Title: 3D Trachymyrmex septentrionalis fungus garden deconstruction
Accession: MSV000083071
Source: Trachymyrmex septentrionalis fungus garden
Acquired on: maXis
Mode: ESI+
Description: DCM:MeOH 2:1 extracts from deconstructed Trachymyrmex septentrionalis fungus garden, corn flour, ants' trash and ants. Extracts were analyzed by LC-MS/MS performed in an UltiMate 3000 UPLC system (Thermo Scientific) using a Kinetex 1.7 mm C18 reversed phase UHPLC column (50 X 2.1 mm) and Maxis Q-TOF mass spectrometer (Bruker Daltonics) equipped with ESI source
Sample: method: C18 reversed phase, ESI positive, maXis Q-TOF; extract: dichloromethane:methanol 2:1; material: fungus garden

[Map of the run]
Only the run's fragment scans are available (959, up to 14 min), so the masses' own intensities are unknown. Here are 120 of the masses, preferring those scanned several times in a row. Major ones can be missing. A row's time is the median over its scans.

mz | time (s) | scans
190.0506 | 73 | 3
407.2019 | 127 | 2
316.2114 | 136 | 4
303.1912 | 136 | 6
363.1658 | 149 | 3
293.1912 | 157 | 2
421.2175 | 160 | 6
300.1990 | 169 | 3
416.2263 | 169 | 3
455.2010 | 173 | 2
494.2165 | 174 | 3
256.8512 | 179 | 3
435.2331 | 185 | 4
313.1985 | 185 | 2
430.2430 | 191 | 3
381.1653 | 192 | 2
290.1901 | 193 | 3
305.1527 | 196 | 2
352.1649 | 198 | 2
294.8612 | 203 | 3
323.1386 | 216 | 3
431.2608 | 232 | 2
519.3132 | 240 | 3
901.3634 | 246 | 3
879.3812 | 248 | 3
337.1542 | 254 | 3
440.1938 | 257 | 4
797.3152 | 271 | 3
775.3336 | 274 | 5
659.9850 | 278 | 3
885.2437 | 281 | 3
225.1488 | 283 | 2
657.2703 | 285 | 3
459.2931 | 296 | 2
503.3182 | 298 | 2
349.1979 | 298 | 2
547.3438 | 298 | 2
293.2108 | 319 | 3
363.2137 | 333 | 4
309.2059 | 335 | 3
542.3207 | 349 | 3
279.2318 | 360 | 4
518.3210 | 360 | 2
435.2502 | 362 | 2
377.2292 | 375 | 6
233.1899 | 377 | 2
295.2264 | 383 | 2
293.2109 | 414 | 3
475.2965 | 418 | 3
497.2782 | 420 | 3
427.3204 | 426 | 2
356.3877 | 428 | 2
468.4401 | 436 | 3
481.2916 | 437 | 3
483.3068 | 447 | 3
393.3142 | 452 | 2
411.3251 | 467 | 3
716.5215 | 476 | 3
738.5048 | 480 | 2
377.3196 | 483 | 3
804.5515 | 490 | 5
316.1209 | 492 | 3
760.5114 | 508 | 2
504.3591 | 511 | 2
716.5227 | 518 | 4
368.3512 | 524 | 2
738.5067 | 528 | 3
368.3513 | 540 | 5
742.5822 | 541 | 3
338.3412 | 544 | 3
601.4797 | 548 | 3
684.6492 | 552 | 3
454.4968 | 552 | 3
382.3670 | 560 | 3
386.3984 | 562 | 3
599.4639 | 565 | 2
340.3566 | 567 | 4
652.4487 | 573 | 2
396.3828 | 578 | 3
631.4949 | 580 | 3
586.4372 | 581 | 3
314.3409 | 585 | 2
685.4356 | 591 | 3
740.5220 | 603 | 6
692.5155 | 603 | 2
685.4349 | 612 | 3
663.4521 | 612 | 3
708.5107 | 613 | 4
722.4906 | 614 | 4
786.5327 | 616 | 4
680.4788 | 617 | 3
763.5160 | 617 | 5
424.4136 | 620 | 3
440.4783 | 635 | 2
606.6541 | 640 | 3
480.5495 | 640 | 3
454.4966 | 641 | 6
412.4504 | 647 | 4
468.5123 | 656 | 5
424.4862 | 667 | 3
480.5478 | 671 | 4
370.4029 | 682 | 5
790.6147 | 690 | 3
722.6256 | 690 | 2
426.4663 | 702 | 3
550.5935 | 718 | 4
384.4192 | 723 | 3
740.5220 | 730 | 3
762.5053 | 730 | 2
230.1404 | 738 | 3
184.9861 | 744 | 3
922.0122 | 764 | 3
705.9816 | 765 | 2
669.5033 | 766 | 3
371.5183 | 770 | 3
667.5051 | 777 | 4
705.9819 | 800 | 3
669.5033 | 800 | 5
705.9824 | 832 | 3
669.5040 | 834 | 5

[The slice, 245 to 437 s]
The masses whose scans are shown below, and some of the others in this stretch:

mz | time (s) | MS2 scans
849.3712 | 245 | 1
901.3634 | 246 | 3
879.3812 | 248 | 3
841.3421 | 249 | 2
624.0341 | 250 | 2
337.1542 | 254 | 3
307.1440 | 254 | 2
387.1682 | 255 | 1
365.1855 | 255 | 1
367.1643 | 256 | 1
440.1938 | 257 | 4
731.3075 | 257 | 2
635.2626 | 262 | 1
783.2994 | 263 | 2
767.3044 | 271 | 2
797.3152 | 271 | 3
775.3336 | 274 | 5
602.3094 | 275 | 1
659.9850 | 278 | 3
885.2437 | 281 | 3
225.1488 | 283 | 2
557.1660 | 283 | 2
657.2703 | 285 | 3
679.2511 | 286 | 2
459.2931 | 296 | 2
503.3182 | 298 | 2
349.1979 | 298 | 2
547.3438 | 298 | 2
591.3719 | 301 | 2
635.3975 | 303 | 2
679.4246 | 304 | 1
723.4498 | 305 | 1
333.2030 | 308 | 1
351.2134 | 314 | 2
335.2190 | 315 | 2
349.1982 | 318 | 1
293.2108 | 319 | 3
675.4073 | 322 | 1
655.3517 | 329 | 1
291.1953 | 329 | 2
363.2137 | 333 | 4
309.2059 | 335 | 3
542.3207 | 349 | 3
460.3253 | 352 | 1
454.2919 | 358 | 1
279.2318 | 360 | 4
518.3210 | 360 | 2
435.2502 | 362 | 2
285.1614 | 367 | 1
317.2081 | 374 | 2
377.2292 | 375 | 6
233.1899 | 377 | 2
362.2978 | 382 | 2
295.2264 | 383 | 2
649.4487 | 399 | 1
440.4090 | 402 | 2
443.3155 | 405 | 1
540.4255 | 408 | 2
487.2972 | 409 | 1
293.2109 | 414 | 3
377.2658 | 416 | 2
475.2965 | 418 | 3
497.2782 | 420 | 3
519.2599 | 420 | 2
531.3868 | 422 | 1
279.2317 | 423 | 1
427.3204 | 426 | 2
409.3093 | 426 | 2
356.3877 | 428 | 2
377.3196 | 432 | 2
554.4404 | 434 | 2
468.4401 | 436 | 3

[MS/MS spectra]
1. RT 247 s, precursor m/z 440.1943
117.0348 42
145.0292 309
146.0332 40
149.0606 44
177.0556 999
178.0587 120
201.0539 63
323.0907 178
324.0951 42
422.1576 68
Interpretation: Likely metal adduct ion.

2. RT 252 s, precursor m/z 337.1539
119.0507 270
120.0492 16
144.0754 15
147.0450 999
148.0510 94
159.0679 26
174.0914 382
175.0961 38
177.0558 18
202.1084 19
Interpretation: [M+H]+ of C20H20N2O3; best candidate, uncertain: COc1ccc2[nH]cc(CCNC(=O)C=Cc3ccc(O)cc3)c2c1.
Ranked candidates for C20H20N2O3 [M+H]+:
  COc1ccc2[nH]cc(CCNC(=O)C=Cc3ccc(O)cc3)c2c1 (0.57)
  not listed (0.43)
Peak assignments:
  m/z 147.0450 C9H7O2+
  m/z 174.0914 C11H12NO+

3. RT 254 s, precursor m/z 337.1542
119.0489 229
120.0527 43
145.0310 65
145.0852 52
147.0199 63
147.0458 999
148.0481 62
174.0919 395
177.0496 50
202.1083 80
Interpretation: Composition C20H21N2O3+; not identified further. This scan alone may not settle the call. Much of the strong signal is not assigned to this ion.

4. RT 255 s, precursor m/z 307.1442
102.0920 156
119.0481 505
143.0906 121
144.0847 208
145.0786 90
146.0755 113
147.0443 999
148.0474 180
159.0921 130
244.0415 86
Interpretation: Ion C19H19N2O2+, likely [M+H]+ of C19H18N2O2; structure open. Likely class: Indoles and derivatives.
Ranked candidates for C19H18N2O2 [M+H]+:
  O=C(C=Cc1ccc(O)cc1)NCCc1c[nH]c2ccccc12 (0.44)
  O=C(C=Cc1cccc(O)c1)NCCc1c[nH]c2ccccc12 (0.09)
  not listed (0.47)
Peak assignments:
  m/z 102.0920 C5H12NO+
  m/z 147.0443 C9H7O2+
  m/z 159.0921 C10H11N2+

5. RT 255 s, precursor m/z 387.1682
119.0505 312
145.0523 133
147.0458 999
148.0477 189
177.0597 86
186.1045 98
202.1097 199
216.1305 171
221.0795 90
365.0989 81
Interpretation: Best ion formula, uncertain: C22H24N2NaO3+. Another ion of the same compound would help confirm this. Much of the strong signal is not assigned to this ion.

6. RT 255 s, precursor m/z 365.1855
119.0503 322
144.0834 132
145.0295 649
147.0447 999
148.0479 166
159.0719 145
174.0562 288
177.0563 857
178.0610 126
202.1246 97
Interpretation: Ion C22H25N2O3+, likely [M+H]+ of C22H24N2O3; structure open.
Peak assignments:
  m/z 119.0503 C8H7O+
  m/z 145.0295 C9H5O2+
  m/z 147.0447 C9H7O2+
  m/z 174.0562 C10H8NO2+
  m/z 177.0563 C10H9O3+
  m/z 202.1246 C13H16NO+

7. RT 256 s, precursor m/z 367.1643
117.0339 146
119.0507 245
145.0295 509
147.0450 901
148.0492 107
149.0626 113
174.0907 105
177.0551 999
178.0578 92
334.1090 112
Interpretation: [M+H]+ of C21H22N2O4; best candidate, uncertain: COc1ccc2[nH]cc(CCNC(=O)C=Cc3ccc(O)c(OC)c3)c2c1.
Ranked candidates for C21H22N2O4 [M+H]+:
  COc1ccc2[nH]cc(CCNC(=O)C=Cc3ccc(O)c(OC)c3)c2c1 (0.53)
  not listed (0.47)
Peak assignments:
  m/z 117.0339 C8H5O+
  m/z 145.0295 C9H5O2+
  m/z 147.0450 C9H7O2+
  m/z 177.0551 C10H9O3+

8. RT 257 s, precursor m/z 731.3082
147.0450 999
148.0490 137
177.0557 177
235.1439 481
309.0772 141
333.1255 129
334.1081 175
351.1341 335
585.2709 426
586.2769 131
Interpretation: Tentative formulas, best first: C40H48N2O9P+ 0.15.

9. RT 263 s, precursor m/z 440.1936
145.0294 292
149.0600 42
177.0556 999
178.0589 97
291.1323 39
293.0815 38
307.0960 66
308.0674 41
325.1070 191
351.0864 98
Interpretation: Unknown.

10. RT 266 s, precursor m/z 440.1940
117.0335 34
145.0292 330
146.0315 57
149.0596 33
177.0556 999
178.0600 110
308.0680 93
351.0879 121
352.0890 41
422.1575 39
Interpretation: Unassigned.

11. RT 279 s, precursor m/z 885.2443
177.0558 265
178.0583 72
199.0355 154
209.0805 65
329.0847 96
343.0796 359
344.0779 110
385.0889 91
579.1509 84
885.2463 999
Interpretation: COc1cc(C=CC(=O)OCC2OC(COC(C)=O)(OC3OC(COC(C)=O)C(OC(C)=O)C(O)C3OC(C)=O)C(OC(=O)C=Cc3ccc(O)c(OC)c3)C2O)ccc1O or a close isomer (C40H46O21, [M+Na]+). Likely class: Carboxylic acids and derivatives. This scan alone may not settle the call.
Ranked candidates for C40H46O21 [M+Na]+:
  COc1cc(C=CC(=O)OCC2OC(COC(C)=O)(OC3OC(COC(C)=O)C(OC(C)=O)C(O)C3OC(C)=O)C(OC(=O)C=Cc3ccc(O)c(OC)c3)C2O)ccc1O (0.16)
  COc1cc(C=CC(=O)OCC2OC(COC(C)=O)(OC3OC(COC(C)=O)C(O)C(OC(C)=O)C3OC(C)=O)C(OC(=O)C=Cc3ccc(O)c(OC)c3)C2O)ccc1O (0.09)
  COc1cc(C=CC(=O)OCC2OC(COC(C)=O)(OC3OC(COC(C)=O)C(OC(C)=O)C(OC(C)=O)C3O)C(OC(=O)C=Cc3ccc(O)c(OC)c3)C2O)ccc1O (0.05)
  COc1cc(C=CC(=O)OCC2OC(CO)(OC3OC(COC(C)=O)C(OC(C)=O)C(O)C3OC(C)=O)C(OC(=O)C=Cc3ccc(OC(C)=O)c(OC)c3)C2O)ccc1O (in silico) (0.04)
  not listed (0.66)
Peak assignments:
  m/z 177.0558 C10H9O3+
  m/z 329.0847 C12H18NaO9+
  m/z 343.0796 C16H16NaO7+
  m/z 885.2463 C40H46NaO21+ precursor

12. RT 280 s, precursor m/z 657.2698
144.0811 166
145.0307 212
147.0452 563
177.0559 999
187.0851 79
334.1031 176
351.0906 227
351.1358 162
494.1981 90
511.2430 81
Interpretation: Ion C39H37N4O6+, likely [M+H]+ of C39H36N4O6; structure open.
Peak assignments:
  m/z 144.0811 C10H10N+
  m/z 147.0452 C9H7O2+
  m/z 177.0559 C10H9O3+
  m/z 334.1031 C15H16N3O6+
  m/z 351.1358 C20H19N2O4+
  m/z 494.1981 C31H28NO5+
  m/z 511.2430 C35H31N2O2+

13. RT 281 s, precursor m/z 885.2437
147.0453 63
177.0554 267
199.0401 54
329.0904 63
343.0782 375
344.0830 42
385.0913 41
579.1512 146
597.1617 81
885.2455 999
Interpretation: COc1cc(C=CC(=O)OCC2OC(COC(C)=O)(OC3OC(COC(C)=O)C(OC(C)=O)C(O)C3OC(C)=O)C(OC(=O)C=Cc3ccc(O)c(OC)c3)C2O)ccc1O or a close isomer (C40H46O21, [M+Na]+). Likely class: Carboxylic acids and derivatives.
Ranked candidates for C40H46O21 [M+Na]+:
  COc1cc(C=CC(=O)OCC2OC(COC(C)=O)(OC3OC(COC(C)=O)C(OC(C)=O)C(O)C3OC(C)=O)C(OC(=O)C=Cc3ccc(O)c(OC)c3)C2O)ccc1O (0.17)
  COc1cc(C=CC(=O)OCC2OC(COC(C)=O)(OC3OC(COC(C)=O)C(O)C(OC(C)=O)C3OC(C)=O)C(OC(=O)C=Cc3ccc(O)c(OC)c3)C2O)ccc1O (0.10)
  COc1cc(C=CC(=O)OCC2OC(COC(C)=O)(OC3OC(COC(C)=O)C(OC(C)=O)C(OC(C)=O)C3O)C(OC(=O)C=Cc3ccc(O)c(OC)c3)C2O)ccc1O (0.06)
  COc1cc(C=CC(=O)OCC2OC(CO)(OC3OC(COC(C)=O)C(OC(C)=O)C(O)C3OC(C)=O)C(OC(=O)C=Cc3ccc(OC(C)=O)c(OC)c3)C2O)ccc1O (in silico) (0.04)
  not listed (0.63)
Peak assignments:
  m/z 147.0453 C9H7O2+
  m/z 177.0554 C10H9O3+
  m/z 199.0401 C12H7O3+
  m/z 885.2455 C40H46NaO21+ precursor

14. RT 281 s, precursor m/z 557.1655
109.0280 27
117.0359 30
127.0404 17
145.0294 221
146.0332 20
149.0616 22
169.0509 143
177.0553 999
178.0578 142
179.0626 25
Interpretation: Composition C28H29O12+; not identified further. Likely class: Cinnamic acids and derivatives.
Peak assignments:
  m/z 145.0294 C9H5O2+
  m/z 169.0509 C8H9O4+
  m/z 177.0553 C10H9O3+

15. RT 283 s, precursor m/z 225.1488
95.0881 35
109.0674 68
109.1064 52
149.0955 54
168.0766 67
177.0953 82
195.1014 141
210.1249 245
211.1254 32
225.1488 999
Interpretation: Composition C13H21O3+; not identified further. This scan alone may not settle the call.

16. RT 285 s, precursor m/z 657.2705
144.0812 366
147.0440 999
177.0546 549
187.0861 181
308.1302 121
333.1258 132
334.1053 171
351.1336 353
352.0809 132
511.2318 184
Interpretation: Best ion formula, uncertain: C39H37N4O6+. This scan alone may not settle the call.
Peak assignments:
  m/z 144.0812 C10H10N+
  m/z 147.0440 C9H7O2+
  m/z 177.0546 C10H9O3+
  m/z 187.0861 C11H11N2O+
  m/z 308.1302 C19H18NO3+
  m/z 333.1258 C20H17N2O3+
  m/z 334.1053 C15H16N3O6+
  m/z 511.2318 C36H31O3+

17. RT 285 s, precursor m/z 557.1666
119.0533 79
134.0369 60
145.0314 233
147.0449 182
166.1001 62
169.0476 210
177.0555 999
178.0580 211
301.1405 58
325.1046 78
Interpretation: Best ion formula, uncertain: C28H29O12+. This scan alone may not settle the call.
Peak assignments:
  m/z 147.0449 C9H7O2+
  m/z 177.0555 C10H9O3+

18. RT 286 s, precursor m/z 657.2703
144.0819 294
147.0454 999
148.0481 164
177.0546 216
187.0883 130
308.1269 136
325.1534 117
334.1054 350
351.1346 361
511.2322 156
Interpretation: Best ion formula, uncertain: C39H37N4O6+. This scan alone may not settle the call.
Peak assignments:
  m/z 144.0819 C10H10N+
  m/z 147.0454 C9H7O2+
  m/z 177.0546 C10H9O3+
  m/z 187.0883 C11H11N2O+
  m/z 334.1054 C15H16N3O6+
  m/z 351.1346 C20H19N2O4+

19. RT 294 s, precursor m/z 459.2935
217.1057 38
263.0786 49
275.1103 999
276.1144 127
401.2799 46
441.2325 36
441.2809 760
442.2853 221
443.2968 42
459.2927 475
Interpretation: Ion C22H44NaO8+, likely [M+Na]+ of C22H44O8; structure open.
Peak assignments:
  m/z 275.1103 C10H20NaO7+
  m/z 441.2809 C22H42NaO7+ loss of H2O
  m/z 459.2927 C22H44NaO8+ precursor

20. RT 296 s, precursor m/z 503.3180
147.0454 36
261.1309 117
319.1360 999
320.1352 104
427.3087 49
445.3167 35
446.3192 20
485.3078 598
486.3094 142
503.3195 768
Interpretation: Ion C24H48NaO9+, likely [M+Na]+ of C24H48O9; structure open.
Peak assignments:
  m/z 261.1309 C10H22NaO6+
  m/z 319.1360 C12H24NaO8+
  m/z 427.3087 C24H43O6+
  m/z 485.3078 C24H46NaO8+ loss of H2O
  m/z 503.3195 C24H48NaO9+ precursor

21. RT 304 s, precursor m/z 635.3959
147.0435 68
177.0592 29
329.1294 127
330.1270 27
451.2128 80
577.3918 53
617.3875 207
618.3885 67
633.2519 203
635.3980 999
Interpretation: Neutral losses: H2O to 617.3875.

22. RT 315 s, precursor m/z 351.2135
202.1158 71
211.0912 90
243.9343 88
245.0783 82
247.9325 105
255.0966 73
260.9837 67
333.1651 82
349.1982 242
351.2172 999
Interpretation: Composition C18H32NaO5+; not identified further. This scan alone may not settle the call.

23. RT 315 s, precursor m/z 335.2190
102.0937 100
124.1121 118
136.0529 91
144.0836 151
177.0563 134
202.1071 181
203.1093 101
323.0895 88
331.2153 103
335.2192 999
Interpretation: Best ion formula, uncertain: C18H32NaO4+. This scan alone may not settle the call.

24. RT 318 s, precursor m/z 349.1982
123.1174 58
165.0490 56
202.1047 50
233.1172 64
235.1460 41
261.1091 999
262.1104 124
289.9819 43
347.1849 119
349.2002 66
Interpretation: Best ion formula, uncertain: C18H30NaO5+. Another ion of the same compound would help confirm this.
Peak assignments:
  m/z 123.1174 C9H15+
  m/z 233.1172 C12H18NaO3+
  m/z 261.1091 C13H18NaO4+ loss of C5H12O
  m/z 349.2002 C18H30NaO5+ precursor

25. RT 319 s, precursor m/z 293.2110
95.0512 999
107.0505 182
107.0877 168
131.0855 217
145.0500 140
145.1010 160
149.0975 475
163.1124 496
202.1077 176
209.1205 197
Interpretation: Best ion formula, uncertain: C18H29O3+. This scan alone may not settle the call. Much of the strong signal is not assigned to this ion.

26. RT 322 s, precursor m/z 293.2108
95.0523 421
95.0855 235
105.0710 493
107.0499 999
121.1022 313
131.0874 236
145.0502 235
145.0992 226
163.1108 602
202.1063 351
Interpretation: Composition C18H29O3+; not identified further. Much of the strong signal is not assigned to this ion.

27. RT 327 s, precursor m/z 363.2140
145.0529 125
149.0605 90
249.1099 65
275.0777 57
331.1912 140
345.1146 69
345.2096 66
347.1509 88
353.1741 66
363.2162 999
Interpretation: Best ion formula, uncertain: C19H32NaO5+. This scan alone may not settle the call.

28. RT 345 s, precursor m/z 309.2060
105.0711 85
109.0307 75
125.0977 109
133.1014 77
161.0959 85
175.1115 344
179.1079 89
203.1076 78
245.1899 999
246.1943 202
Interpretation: Composition C18H29O4+; not identified further.
Peak assignments:
  m/z 105.0711 C8H9+
  m/z 133.1014 C10H13+
  m/z 161.0959 C11H13O+
  m/z 175.1115 C12H15O+
  m/z 179.1079 C11H15O2+
  m/z 245.1899 C17H25O+ loss of CH2O2 + H2O

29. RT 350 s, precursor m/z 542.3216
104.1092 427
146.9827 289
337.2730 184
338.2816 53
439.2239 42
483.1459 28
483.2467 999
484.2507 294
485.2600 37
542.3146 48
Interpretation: Ion C26H50NNaO7P+, likely [M+Na]+ of C26H50NO7P; structure open. Likely class: Glycerophospholipids.
Peak assignments:
  m/z 146.9827 C2H5NaO4P+
  m/z 439.2239 C21H37NaO6P+
  m/z 483.2467 C23H41NaO7P+ loss of C3H9N

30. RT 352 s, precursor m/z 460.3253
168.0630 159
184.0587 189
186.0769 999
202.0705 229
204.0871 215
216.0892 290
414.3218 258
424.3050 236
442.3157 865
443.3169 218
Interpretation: Composition C24H46NO7+; not identified further.
Peak assignments:
  m/z 186.0769 C8H12NO4+
  m/z 202.0705 C8H12NO5+
  m/z 204.0871 C8H14NO5+
  m/z 414.3218 C23H44NO5+ loss of CH2O2
  m/z 424.3050 C24H42NO5+ loss of 2 H2O
  m/z 442.3157 C24H44NO6+ loss of H2O

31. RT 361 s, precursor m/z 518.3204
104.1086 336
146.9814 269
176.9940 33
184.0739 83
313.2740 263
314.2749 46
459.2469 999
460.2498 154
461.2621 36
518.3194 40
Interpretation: Lipid LPC 16:0 (C24H50NO7P, [M+Na]+); chains and positions are not fixed.
Peak assignments:
  m/z 146.9814 C2H5NaO4P+
  m/z 313.2740 C19H37O3+
  m/z 459.2469 C21H41NaO7P+ loss of C3H9N
  m/z 518.3194 C24H50NNaO7P+ precursor

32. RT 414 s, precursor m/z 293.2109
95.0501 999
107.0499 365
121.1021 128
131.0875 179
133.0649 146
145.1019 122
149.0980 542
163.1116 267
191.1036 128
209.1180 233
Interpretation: Composition C18H29O3+; not identified further.
Peak assignments:
  m/z 95.0501 C6H7O+
  m/z 107.0499 C7H7O+
  m/z 121.1021 C9H13+
  m/z 133.0649 C9H9O+
  m/z 145.1019 C11H13+
  m/z 163.1116 C11H15O+
  m/z 209.1180 C12H17O3+ loss of C6H12

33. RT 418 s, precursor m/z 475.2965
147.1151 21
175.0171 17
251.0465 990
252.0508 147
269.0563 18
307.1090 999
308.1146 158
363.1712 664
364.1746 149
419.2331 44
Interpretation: Ion C28H44O4P+, likely [M+H]+ of C28H43O4P; structure open. Likely class: Organic phosphoric acids and derivatives.
Peak assignments:
  m/z 251.0465 C12H12O4P+
  m/z 307.1090 C16H20O4P+
  m/z 363.1712 C20H28O4P+

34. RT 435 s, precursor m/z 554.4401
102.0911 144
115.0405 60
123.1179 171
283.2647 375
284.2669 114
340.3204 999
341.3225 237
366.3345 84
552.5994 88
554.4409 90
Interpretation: Composition C32H60NO6+; not identified further. Likely class: Fatty Acyls.
Peak assignments:
  m/z 102.0911 C5H12NO+
  m/z 123.1179 C9H15+
  m/z 283.2647 C18H35O2+
  m/z 340.3204 C21H42NO2+
  m/z 554.4409 C32H60NO6+ precursor

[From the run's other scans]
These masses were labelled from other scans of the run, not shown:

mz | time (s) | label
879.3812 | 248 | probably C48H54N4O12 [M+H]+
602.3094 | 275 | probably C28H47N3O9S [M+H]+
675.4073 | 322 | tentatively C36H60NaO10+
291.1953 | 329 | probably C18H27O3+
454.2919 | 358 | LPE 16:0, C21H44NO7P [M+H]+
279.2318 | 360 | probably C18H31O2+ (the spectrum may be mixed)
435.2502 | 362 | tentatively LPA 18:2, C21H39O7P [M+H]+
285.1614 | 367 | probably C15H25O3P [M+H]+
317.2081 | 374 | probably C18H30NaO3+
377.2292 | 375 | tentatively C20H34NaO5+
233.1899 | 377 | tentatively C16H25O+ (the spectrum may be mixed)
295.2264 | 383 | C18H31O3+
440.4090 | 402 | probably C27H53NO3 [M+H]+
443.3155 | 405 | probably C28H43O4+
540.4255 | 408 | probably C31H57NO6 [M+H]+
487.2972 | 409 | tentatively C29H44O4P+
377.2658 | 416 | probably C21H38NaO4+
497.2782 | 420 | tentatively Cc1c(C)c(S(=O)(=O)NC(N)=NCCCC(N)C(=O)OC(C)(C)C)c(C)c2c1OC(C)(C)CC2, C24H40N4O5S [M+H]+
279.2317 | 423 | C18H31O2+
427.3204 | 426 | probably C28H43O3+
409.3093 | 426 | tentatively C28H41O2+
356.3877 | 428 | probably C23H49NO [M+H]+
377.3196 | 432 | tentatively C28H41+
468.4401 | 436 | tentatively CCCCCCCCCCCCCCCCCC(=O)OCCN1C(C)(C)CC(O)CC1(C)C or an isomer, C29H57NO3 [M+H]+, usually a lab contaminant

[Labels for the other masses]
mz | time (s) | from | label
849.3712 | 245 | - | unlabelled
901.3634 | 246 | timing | probably [M+Na]+ of the molecule that gives 879.3812 (C48H54N4O12)
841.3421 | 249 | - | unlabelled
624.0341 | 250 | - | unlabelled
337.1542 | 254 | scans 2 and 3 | tentatively COc1ccc2[nH]cc(CCNC(=O)C=Cc3ccc(O)cc3)c2c1, C20H20N2O3 [M+H]+
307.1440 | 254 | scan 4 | probably C19H18N2O2 [M+H]+
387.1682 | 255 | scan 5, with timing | probably [M+Na]+ of the molecule that gives 365.1855 (C22H24N2O3)
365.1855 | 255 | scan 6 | probably C22H24N2O3 [M+H]+
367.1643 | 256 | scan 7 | tentatively COc1ccc2[nH]cc(CCNC(=O)C=Cc3ccc(O)c(OC)c3)c2c1, C21H22N2O4 [M+H]+
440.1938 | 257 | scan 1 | probably a metal adduct ion
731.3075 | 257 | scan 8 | unlabelled
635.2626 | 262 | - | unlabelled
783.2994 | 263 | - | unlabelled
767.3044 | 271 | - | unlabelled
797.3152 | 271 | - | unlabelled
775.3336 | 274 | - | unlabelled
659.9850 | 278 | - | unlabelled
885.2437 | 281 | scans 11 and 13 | likely COc1cc(C=CC(=O)OCC2OC(COC(C)=O)(OC3OC(COC(C)=O)C(OC(C)=O)C(O)C3OC(C)=O)C(OC(=O)C=Cc3ccc(O)c(OC)c3)C2O)ccc1O or an isomer, C40H46O21 [M+Na]+
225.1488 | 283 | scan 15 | probably C13H21O3+
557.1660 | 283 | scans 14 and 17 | C28H29O12+
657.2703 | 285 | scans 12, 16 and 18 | probably C39H36N4O6 [M+H]+
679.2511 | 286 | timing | probably [M+Na]+ of the molecule that gives 657.2703 (C39H36N4O6)
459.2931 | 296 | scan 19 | probably C22H44O8 [M+Na]+, in a PEG-type series, so probably a contaminant
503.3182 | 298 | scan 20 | probably C24H48O9 [M+Na]+, in a PEG-type series, so probably a contaminant
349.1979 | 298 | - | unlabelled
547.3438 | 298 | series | probably a PEG-type polymer or detergent, in a series with steps of C2H4O
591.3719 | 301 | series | probably a PEG-type polymer or detergent, in a series with steps of C2H4O
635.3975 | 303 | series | probably a PEG-type polymer or detergent, in a series with steps of C2H4O
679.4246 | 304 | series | probably a PEG-type polymer or detergent, in a series with steps of C2H4O
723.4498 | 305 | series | probably a PEG-type polymer or detergent, in a series with steps of C2H4O
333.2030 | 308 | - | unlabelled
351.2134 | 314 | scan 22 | probably C18H32NaO5+
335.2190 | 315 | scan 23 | tentatively C18H32NaO4+
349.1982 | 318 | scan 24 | tentatively C18H30NaO5+
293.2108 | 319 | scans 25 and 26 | tentatively C18H29O3+ (the spectrum may be mixed)
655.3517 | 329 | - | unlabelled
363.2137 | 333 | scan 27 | tentatively C19H32NaO5+
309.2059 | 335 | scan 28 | C18H29O4+
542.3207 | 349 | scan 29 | probably C26H50NO7P [M+Na]+
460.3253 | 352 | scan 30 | C24H46NO7+
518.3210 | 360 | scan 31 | LPC 16:0, C24H50NO7P [M+Na]+
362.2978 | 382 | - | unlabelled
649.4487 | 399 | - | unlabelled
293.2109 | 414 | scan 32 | C18H29O3+
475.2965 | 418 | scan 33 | probably C28H43O4P [M+H]+
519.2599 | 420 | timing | probably [M+Na]+ of the molecule that gives 497.2782 (C24H40N4O5S)
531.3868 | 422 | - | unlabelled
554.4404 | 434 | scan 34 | C32H60NO6+

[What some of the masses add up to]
- At 248 s, 2 masses probably come from one molecule, C48H54N4O12: 879.3812 [M+H]+ and 901.3634 [M+Na]+.
- At 255 s, 2 masses probably come from one molecule, C22H24N2O3: 365.1855 [M+H]+ and 387.1682 [M+Na]+.
- At 285 s, 2 masses probably come from one molecule, C39H36N4O6: 657.2703 [M+H]+ and 679.2511 [M+Na]+.
- At 420 s, 2 masses probably come from one molecule, tentatively Cc1c(C)c(S(=O)(=O)NC(N)=NCCCC(N)C(=O)OC(C)(C)C)c(C)c2c1OC(C)(C)CC2 (C24H40N4O5S): 497.2782 [M+H]+ and 519.2599 [M+Na]+.